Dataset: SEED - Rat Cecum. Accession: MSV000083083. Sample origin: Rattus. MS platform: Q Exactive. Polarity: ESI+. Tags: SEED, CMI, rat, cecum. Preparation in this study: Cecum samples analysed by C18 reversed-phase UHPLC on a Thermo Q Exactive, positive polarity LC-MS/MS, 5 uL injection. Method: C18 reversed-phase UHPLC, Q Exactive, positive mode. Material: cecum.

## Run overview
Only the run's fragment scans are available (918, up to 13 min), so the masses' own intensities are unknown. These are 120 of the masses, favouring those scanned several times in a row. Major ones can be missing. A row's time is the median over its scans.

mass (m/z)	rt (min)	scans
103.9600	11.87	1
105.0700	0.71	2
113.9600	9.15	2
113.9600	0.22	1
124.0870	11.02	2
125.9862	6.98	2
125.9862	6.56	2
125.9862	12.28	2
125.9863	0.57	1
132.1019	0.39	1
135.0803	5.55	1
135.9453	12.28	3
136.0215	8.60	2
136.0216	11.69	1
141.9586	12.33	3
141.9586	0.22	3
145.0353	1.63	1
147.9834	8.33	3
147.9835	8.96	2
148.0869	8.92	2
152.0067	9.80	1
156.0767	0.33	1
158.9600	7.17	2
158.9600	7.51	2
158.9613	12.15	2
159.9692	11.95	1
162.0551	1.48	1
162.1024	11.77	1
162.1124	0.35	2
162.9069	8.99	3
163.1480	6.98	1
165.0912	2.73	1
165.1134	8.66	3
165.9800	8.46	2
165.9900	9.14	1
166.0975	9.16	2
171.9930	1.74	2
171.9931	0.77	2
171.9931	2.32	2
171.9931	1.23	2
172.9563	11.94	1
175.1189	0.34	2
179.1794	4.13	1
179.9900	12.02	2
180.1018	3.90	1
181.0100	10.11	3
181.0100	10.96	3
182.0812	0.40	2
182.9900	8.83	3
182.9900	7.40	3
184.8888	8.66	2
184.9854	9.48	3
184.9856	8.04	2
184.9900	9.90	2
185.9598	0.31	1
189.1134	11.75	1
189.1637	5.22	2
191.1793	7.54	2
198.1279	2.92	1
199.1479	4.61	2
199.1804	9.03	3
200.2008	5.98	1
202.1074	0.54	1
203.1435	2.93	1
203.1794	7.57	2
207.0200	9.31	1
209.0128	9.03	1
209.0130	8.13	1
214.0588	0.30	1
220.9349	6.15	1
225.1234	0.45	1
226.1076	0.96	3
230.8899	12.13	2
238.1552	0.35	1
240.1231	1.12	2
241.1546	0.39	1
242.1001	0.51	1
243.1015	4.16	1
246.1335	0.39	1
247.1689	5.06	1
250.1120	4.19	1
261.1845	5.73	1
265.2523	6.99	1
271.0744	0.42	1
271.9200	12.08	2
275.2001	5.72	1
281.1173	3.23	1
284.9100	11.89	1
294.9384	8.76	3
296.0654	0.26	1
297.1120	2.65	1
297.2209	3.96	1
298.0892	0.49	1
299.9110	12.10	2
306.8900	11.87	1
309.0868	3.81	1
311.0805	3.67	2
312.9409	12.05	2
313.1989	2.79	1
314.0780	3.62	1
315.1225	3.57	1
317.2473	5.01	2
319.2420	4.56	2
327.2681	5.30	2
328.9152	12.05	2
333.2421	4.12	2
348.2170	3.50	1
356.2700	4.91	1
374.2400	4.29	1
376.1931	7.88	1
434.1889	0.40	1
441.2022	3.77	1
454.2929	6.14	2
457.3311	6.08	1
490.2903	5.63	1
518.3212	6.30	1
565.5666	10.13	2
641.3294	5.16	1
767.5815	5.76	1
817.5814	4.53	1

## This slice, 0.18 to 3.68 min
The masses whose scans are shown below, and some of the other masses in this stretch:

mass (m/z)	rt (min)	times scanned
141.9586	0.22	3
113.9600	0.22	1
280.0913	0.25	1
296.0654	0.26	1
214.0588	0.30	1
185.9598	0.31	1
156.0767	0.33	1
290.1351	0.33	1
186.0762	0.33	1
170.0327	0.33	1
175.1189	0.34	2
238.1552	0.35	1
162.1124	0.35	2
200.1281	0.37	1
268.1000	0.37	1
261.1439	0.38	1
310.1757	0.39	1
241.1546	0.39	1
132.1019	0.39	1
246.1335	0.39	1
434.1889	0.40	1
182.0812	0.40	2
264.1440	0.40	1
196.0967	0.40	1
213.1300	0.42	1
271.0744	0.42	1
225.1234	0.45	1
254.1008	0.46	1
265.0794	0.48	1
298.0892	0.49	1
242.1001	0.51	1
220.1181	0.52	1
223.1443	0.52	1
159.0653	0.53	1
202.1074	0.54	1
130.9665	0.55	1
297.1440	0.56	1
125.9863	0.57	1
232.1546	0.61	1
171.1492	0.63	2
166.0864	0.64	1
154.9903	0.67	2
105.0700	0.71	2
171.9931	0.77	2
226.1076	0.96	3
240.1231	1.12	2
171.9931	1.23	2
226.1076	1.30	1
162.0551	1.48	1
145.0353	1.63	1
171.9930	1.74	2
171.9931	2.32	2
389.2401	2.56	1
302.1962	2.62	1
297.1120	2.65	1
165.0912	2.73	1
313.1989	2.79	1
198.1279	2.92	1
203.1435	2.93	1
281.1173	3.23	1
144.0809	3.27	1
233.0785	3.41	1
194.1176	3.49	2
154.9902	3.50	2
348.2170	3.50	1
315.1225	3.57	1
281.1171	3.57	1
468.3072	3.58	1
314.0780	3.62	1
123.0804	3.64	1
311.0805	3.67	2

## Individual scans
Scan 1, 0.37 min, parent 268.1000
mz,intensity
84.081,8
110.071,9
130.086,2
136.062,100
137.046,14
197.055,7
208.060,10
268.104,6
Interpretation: Low-mass fragments fit 110.071 C5H8N3+, 84.081 C5H10N+. No confident formula. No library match.

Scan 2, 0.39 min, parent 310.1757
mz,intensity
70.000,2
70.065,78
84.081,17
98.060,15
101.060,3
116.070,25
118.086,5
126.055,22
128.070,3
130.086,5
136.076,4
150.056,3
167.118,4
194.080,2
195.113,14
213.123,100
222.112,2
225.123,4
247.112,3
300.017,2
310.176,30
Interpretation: Likely Pro-Pro-Pro, O=C(O)C1CCCN1C(=O)C1CCCN1C(=O)C1CCCN1 or a close isomer (C15H23N3O4, [M+H]+). (p = 0.78). Class: Polypeptides.
Annotated peaks:
70.065: C4H8N+
84.081: C5H10N+
98.060: C5H8NO+
116.070: C5H10NO2+
118.086: C5H12NO2+
126.055: C6H8NO2+
130.086: C6H12NO2+
136.076: C8H10NO+
167.118: C9H15N2O+
195.113: C10H15N2O2+
213.123: C10H17N2O3+ (C5H7NO lost)
310.176: C15H24N3O4+ precursor

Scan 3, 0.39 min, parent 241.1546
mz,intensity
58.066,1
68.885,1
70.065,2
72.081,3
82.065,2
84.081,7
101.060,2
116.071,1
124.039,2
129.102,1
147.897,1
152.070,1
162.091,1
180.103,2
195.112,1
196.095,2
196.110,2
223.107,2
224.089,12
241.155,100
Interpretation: Ion formula probably C12H21N2O3+. This scan alone may not settle the call. (p = 0.77).
Annotated peaks:
58.066: C3H8N+
70.065: C4H8N+
72.081: C4H10N+
82.065: C5H8N+
84.081: C5H10N+
101.060: C5H9O2+
116.071: C5H10NO2+
124.039: C6H6NO2+
129.102: C6H13N2O+
152.070: C8H10NO2+ (C4H11NO lost)
162.091: C10H12NO+
180.103: C10H14NO2+ (C2H7NO lost)
195.112: C10H15N2O2+ (C2H6O lost)
196.110: C11H16O3+•
241.155: C12H21N2O3+ precursor

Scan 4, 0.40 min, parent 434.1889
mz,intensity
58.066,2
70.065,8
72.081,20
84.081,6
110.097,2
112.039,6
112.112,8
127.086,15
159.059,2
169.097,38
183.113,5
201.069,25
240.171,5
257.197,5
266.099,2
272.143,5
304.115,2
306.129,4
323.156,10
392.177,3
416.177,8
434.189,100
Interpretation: Ion C17H32N5O4S2+, likely [M+H]+ of C17H31N5O4S2; structure open. (p = 0.87).
Annotated peaks:
58.066: C3H8N+
70.065: C4H8N+
72.081: C4H10N+
84.081: C5H10N+
110.097: C7H12N+
112.039: C5H6NO2+
112.112: C7H14N+
127.086: C6H11N2O+
159.059: C6H11N2OS+
169.097: C8H13N2O2+
183.113: C9H15N2O2+
240.171: C12H22N3O2+
257.197: C12H25N4O2+
266.099: C9H20N3O2S2+
272.143: C12H22N3O2S+
304.115: C12H22N3O2S2+
323.156: C12H27N4O2S2+
416.177: C17H30N5O3S2+ (H2O lost)
434.189: C17H32N5O4S2+ precursor

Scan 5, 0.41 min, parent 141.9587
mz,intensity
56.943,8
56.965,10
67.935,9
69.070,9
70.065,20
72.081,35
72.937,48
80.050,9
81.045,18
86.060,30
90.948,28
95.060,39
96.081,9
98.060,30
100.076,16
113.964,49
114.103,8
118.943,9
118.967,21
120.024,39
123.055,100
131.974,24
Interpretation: Likely iron adduct ion: FeC3H4NO2+. This scan alone may not settle the call. (p = 0.94)

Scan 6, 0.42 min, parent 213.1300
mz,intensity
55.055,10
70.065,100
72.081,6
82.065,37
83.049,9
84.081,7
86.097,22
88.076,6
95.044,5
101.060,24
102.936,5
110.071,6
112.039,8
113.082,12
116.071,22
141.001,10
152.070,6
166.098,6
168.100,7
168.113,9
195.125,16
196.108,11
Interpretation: Low-mass fragments fit 83.049 C5H7O+, 55.055 C4H7+. No confident formula. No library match.

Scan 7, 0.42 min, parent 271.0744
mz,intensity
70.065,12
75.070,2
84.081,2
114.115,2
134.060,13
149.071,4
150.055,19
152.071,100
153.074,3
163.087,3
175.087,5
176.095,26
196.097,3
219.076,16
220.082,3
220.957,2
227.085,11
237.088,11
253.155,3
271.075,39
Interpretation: [M+H]+ of C11H14N2O4S; best candidate, uncertain: Cc1ncc(CO)c(C2NC(C(=O)O)CS2)c1O. (p = 0.54).
Annotated peaks:
70.065: C4H8N+
134.060: C8H8NO+
150.055: C8H8NO2+
152.071: C8H10NO2+
175.087: C10H11N2O+ (CH4O3S lost)
176.095: C10H12N2O+•
219.076: C11H11N2O3+
227.085: C10H15N2O2S+ (CO2 lost)
237.088: C11H13N2O4+ (H2S lost)
271.075: C11H15N2O4S+ precursor
Possible structures for C11H14N2O4S [M+H]+ (probability):
0.54 Cc1ncc(CO)c(C2NC(C(=O)O)CS2)c1O
0.07 Cc1ncc(CO)c(C=NC(CS)C(=O)O)c1O (in silico)
0.39 not listed

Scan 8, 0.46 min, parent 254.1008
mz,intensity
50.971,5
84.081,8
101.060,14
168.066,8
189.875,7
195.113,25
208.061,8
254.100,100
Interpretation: Low-mass fragments fit 168.066 C8H10NO3+, 101.060 C5H9O2+, 84.081 C5H10N+. No confident formula. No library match.

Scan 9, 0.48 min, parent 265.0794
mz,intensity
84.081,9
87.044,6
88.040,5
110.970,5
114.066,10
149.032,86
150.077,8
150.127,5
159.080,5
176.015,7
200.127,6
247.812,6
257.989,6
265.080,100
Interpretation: Likely Thymidine, Cc1cn(C2CC(O)C(CO)O2)c(=O)[nH]c1=O (C10H14N2O5, [M+Na]+). (p = 0.76). Class: Pyrimidine nucleosides.
Annotated peaks:
84.081: C5H10N+
87.044: C4H7O2+
88.040: C3H6NO2+
149.032: C5H6N2NaO2+
265.080: C10H14N2NaO5+ precursor
Possible structures for C10H14N2O5 [M+Na]+ (probability):
0.76 Thymidine, Cc1cn(C2CC(O)C(CO)O2)c(=O)[nH]c1=O
0.24 not listed

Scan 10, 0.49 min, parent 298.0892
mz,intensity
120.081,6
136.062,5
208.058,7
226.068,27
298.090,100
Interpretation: Ion C11H17NNaO7+, likely [M+Na]+ of C11H17NO7; structure open. (p = 0.75).
Annotated peaks:
120.081: C8H10N+
208.058: C8H11NNaO4+ (C3H6O3 lost)
226.068: C8H13NNaO5+ (C3H4O2 lost)
298.090: C11H17NNaO7+ precursor
Possible structures for C11H17NO7 [M+Na]+ (probability):
0.09 CC(O)=NC1C2OCC(O2)C(O)C1OC(C)C(=O)O
0.05 CC(=O)NC1C(OC(C)C(=O)O)=CC(CO)OC1O (in silico)
0.04 CC(=O)NC1C2COC(O2)C(O)C1OC(C)C(=O)O
0.82 not listed

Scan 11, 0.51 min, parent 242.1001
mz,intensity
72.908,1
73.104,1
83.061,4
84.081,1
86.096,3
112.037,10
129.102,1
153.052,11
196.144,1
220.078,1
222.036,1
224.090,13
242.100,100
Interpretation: Likely pantothenic acid, CC(C)(CO)C(O)C(=O)NCCC(=O)O (C9H17NO5, [M+Na]+). (p = 0.87). Class: Organooxygen compounds.
Annotated peaks:
84.081: C5H10N+
86.096: C5H12N+
112.037: C3H7NNaO2+
153.052: C6H10NaO3+ (C3H7NO2 lost)
224.090: C9H15NNaO4+ (H2O lost)
242.100: C9H17NNaO5+ precursor
Possible structures for C9H17NO5 [M+Na]+ (probability):
0.87 pantothenic acid, CC(C)(CO)C(O)C(=O)NCCC(=O)O
0.13 not listed

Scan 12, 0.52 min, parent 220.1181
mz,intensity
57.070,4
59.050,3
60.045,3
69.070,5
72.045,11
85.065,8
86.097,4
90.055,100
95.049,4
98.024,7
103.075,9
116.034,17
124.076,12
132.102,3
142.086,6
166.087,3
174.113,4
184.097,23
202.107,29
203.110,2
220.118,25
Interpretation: Comes out with scan 11, and together they fit one molecule, C9H17NO5, as [M+Na]+ there and [M+H]+ here. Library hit: pantothenic acid; C9H17NO5; [M+H]+; CC(C)(CO)C(O)C(=O)NCCC(=O)O. Class: Organic oxygen compounds > Organooxygen compounds.
Annotated peaks:
57.070: C4H9+
59.050: C3H7O+
69.070: C5H9+
72.045: C3H6NO+
85.065: C5H9O+
86.097: C5H12N+
90.055: C3H8NO2+
95.049: C6H7O+
98.024: C4H4NO2+
103.075: C5H11O2+
116.034: C4H6NO3+
124.076: C7H10NO+
142.086: C7H12NO2+ (C2H6O3 lost)
166.087: C9H12NO2+ (3 H2O lost)
174.113: C8H16NO3+ (CH2O2 lost)
184.097: C9H14NO3+ (2 H2O lost)
202.107: C9H16NO4+ (H2O lost)
220.118: C9H18NO5+ precursor

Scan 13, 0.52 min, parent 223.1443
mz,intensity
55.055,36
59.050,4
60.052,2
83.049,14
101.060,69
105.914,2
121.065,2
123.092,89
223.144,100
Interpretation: Ion formula probably C12H19N2O2+. (p = 0.84).
Annotated peaks:
55.055: C4H7+
59.050: C3H7O+
83.049: C5H7O+
101.060: C5H9O2+
123.092: C7H11N2+
223.144: C12H19N2O2+ precursor

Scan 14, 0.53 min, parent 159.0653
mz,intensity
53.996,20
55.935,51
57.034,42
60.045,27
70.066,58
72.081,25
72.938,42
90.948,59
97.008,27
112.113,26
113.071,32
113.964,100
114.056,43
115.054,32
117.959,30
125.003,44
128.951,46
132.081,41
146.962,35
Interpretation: Reads as inorganic or metal-containing ion. This scan alone may not settle the call. (p = 0.78)

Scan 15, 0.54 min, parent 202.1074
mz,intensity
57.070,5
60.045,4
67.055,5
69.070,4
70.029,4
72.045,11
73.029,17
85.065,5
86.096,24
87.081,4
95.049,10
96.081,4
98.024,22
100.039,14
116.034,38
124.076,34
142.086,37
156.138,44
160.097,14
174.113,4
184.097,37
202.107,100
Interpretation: The ion is C9H16NO4+. (p = 1.00). Class: Organooxygen compounds.
Annotated peaks:
57.070: C4H9+
60.045: C2H6NO+
67.055: C5H7+
69.070: C5H9+
70.029: C3H4NO+
72.045: C3H6NO+
73.029: C3H5O2+
85.065: C5H9O+
86.096: C5H12N+
87.081: C5H11O+
95.049: C6H7O+
96.081: C6H10N+
98.024: C4H4NO2+
100.039: C4H6NO2+
116.034: C4H6NO3+ (C5H10O lost)
124.076: C7H10NO+ (C2H6O3 lost)
142.086: C7H12NO2+ (C2H4O2 lost)
160.097: C7H14NO3+ (C2H2O lost)
174.113: C8H16NO3+ (CO lost)
184.097: C9H14NO3+ (H2O lost)
202.107: C9H16NO4+ precursor

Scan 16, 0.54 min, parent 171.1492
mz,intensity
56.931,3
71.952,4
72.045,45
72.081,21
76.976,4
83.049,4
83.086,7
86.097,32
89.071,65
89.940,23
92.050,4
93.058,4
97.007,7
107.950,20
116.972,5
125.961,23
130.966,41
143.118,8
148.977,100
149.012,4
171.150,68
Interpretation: Ion formula probably C9H19N2O+.

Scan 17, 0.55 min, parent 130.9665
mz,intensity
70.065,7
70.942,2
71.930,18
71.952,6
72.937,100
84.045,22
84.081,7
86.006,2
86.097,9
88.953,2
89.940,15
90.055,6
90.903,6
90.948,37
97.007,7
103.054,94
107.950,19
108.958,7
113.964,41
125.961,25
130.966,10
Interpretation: Likely iron adduct ion: FeC2H5NO2+. (p = 0.97)

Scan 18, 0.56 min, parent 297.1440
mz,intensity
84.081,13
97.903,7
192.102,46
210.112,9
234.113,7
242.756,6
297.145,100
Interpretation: Ion C14H21N2O5+, likely [M+H]+ of C14H20N2O5; structure open. (p = 0.91). Class: Carboxylic acids and derivatives. This scan alone may not settle the call.
Annotated peaks:
84.081: C5H10N+
192.102: C11H14NO2+
210.112: C11H16NO3+ (C3H5NO2 lost)
234.113: C13H16NO3+ (CH5NO2 lost)
297.145: C14H21N2O5+ precursor
Possible structures for C14H20N2O5 [M+H]+ (probability):
0.07 CC(=O)NC(CCCCn1cc(O)c(=O)cc1C)C(=O)O (in silico)
0.05 CC(=O)NC(CCCCn1ccc(=O)c(O)c1C)C(=O)O (in silico)
0.04 CC(=O)NC(CCCCNCC(=O)c1ccco1)C(=O)O (in silico)
0.84 not listed

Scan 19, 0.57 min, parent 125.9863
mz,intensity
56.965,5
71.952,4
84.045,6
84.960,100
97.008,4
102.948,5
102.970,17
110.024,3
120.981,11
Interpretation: Likely calcium adduct ion: CaC3H4NO2+. (p = 0.65)

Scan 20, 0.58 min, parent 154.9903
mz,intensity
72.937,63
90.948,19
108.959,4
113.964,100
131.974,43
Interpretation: Reads as inorganic or metal-containing ion. (p = 0.80)

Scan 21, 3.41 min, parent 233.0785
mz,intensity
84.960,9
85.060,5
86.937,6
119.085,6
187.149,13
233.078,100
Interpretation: The ion is C11H14NaO4+. This scan alone may not settle the call.

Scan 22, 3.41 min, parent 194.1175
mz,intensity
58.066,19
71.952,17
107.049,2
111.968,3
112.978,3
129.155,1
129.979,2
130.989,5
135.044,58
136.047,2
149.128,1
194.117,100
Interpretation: Ion C11H16NO2+, likely [M]+ of C11H16NO2; structure open. (p = 0.81).
Annotated peaks:
58.066: C3H8N+
135.044: C8H7O2+ (C3H9N lost)
194.117: C11H16NO2+ precursor
Possible structures for C11H16NO2 [M]+ (probability):
0.48 (4-carboxyphenyl)methyl-trimethylazanium, C[N+](C)(C)Cc1ccc(C(=O)O)cc1
0.03 (3-carboxyphenyl)methyl-trimethylazanium, C[N+](C)(C)Cc1cccc(C(=O)O)c1
0.49 not listed

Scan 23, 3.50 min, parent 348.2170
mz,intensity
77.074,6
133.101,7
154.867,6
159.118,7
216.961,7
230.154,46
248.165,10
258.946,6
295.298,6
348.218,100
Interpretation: Ion C20H30NO4+, likely [M+H]+ of C20H29NO4; structure open. (p = 0.86).
Annotated peaks:
133.101: C10H13+
230.154: C15H20NO+
248.165: C15H22NO2+
348.218: C20H30NO4+ precursor

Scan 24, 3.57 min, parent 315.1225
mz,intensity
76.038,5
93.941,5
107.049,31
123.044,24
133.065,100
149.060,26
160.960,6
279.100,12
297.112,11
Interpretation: Ion C18H19O5+, likely [M+H]+ of C18H18O5; structure open. (p = 0.96). Class: Furanoid lignans.
Annotated peaks:
107.049: C7H7O+
123.044: C7H7O2+
133.065: C9H9O+
149.060: C9H9O2+
297.112: C18H17O4+ (H2O lost)
Possible structures for C18H18O5 [M+H]+ (probability):
0.26 5-Hydroxyenterolactone, O=C1OCC(Cc2cccc(O)c2)C1Cc1cc(O)cc(O)c1
0.10 4'-Hydroxyenterolactone, O=C1OCC(Cc2ccc(O)c(O)c2)C1Cc1cccc(O)c1
0.08 4-Hydroxyenterolactone, O=C1OCC(Cc2cccc(O)c2)C1Cc1ccc(O)c(O)c1
0.04 6'-Hydroxyenterolactone, O=C1OCC(Cc2cc(O)ccc2O)C1Cc1cccc(O)c1
0.04 6-Hydroxyenterolactone, O=C1OCC(Cc2cccc(O)c2)C1Cc1cc(O)ccc1O
0.48 not listed

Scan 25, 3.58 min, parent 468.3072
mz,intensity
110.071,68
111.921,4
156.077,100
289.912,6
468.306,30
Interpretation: Ion formula probably C24H42N3O6+. (p = 0.73). Class: Carboxylic acids and derivatives.
Annotated peaks:
110.071: C5H8N3+
156.077: C6H10N3O2+
468.306: C24H42N3O6+ precursor

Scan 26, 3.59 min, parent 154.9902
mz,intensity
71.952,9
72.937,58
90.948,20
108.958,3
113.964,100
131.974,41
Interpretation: Reads as inorganic or metal-containing ion. (p = 0.80)

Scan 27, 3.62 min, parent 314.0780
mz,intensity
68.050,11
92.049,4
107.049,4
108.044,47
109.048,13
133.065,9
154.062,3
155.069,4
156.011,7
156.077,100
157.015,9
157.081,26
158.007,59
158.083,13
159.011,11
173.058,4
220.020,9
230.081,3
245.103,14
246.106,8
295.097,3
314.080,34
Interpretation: Low-mass fragments fit 156.077 C6H10N3O2+, 108.044 C6H6NO+, 68.050 C4H6N+. No confident formula. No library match.

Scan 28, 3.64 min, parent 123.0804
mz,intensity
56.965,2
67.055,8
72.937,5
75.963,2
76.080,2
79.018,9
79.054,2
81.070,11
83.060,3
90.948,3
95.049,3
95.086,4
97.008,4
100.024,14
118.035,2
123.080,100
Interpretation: Ion C8H11O+, likely [M+H]+ of C8H10O; structure open. (p = 0.77).
Annotated peaks:
67.055: C5H7+ (C3H4O lost)
79.018: C5H3O+ (C3H8 lost)
79.054: C6H7+ (C2H4O lost)
81.070: C6H9+ (C2H2O lost)
95.049: C6H7O+ (C2H4 lost)
95.086: C7H11+ (CO lost)
123.080: C8H11O+ precursor
Possible structures for C8H10O [M+H]+ (probability):
0.06 4-Ethylphenol, CCc1ccc(O)cc1
0.04 1-Phenylethanol, CC(O)c1ccccc1
0.04 2-Ethylphenol, CCc1ccccc1O
0.03 2-Methylbenzyl alcohol, Cc1ccccc1CO
0.83 not listed

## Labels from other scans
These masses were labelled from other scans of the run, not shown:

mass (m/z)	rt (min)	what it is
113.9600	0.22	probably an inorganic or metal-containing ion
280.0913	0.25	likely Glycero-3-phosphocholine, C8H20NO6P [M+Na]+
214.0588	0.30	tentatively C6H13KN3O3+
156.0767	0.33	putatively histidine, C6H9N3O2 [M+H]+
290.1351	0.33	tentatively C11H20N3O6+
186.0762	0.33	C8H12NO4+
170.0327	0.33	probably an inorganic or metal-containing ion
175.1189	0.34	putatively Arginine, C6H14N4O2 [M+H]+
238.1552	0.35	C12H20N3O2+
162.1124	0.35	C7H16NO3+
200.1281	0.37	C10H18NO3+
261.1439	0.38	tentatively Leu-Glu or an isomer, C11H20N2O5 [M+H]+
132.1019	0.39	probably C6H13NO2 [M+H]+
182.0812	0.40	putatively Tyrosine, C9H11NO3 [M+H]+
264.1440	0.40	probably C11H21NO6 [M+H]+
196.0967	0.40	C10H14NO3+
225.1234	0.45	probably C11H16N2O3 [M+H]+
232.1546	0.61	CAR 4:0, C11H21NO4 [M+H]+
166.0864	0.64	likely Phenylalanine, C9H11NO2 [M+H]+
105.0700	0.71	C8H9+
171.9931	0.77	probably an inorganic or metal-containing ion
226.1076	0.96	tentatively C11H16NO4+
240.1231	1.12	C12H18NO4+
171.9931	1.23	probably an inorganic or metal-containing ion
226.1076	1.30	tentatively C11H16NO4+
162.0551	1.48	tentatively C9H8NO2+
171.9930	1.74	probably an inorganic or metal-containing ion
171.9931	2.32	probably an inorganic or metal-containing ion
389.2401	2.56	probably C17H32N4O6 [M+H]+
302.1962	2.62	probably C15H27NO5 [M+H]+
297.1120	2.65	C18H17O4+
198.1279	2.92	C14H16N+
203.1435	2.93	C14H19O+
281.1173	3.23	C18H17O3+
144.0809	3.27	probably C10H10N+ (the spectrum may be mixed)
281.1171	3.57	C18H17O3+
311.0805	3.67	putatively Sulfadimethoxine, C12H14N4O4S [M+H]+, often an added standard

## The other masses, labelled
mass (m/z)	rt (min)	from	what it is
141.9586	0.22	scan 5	probably an iron adduct ion
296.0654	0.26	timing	probably [M+K]+ of the molecule that gives 280.0913 (likely Glycero-3-phosphocholine)
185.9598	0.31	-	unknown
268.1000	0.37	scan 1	unknown
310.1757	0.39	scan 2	likely Pro-Pro-Pro or an isomer, C15H23N3O4 [M+H]+
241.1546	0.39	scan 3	tentatively C12H21N2O3+
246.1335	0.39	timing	probably [M+H-H2O]+ of the molecule that gives 264.1440 (C11H21NO6)
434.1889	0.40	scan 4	probably C17H31N5O4S2 [M+H]+
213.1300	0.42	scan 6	unknown
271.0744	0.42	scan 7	tentatively Cc1ncc(CO)c(C2NC(C(=O)O)CS2)c1O, C11H14N2O4S [M+H]+
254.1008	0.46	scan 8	unknown
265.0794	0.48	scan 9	likely Thymidine, C10H14N2O5 [M+Na]+
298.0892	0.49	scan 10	probably C11H17NO7 [M+Na]+
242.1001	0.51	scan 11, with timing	probably [M+Na]+ of the molecule that gives 220.1181 (putatively pantothenic acid)
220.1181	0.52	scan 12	putatively pantothenic acid, C9H17NO5 [M+H]+
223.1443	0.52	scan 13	tentatively C12H19N2O2+
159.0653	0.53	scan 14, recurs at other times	probably an inorganic or metal-containing ion (perhaps background, or a peak's tail)
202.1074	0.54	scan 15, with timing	probably [M+H-H2O]+ of the molecule that gives 220.1181 (putatively pantothenic acid)
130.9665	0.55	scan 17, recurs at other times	probably an iron adduct ion (perhaps background, or a peak's tail)
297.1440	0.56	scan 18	probably C14H20N2O5 [M+H]+
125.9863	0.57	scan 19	probably a calcium adduct ion
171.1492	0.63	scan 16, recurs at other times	tentatively C9H19N2O+ (perhaps background, or a peak's tail)
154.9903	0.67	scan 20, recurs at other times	probably an inorganic or metal-containing ion (perhaps background, or a peak's tail)
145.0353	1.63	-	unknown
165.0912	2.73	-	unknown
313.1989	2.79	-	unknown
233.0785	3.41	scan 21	probably C11H14NaO4+
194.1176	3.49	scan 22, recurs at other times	probably C11H16NO2 [M]+ (perhaps background, or a peak's tail)
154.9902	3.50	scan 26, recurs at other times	probably an inorganic or metal-containing ion (perhaps background, or a peak's tail)
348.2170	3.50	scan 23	probably C20H29NO4 [M+H]+
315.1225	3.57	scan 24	probably C18H18O5 [M+H]+
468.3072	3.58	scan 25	tentatively C24H42N3O6+
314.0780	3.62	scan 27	unknown
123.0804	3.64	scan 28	probably C8H10O [M+H]+

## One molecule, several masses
- At 0.25 min, 2 masses probably come from one molecule, likely Glycero-3-phosphocholine (C8H20NO6P): 280.0913 [M+Na]+ and 296.0654 [M+K]+.
- At 0.40 min, 2 masses probably come from one molecule, C11H21NO6: 264.1440 [M+H]+ and 246.1335 [M+H-H2O]+.
- At 0.52 min, 3 masses probably come from one molecule, putatively pantothenic acid (C9H17NO5): 220.1181 [M+H]+, 242.1001 [M+Na]+ and 202.1074 [M+H-H2O]+.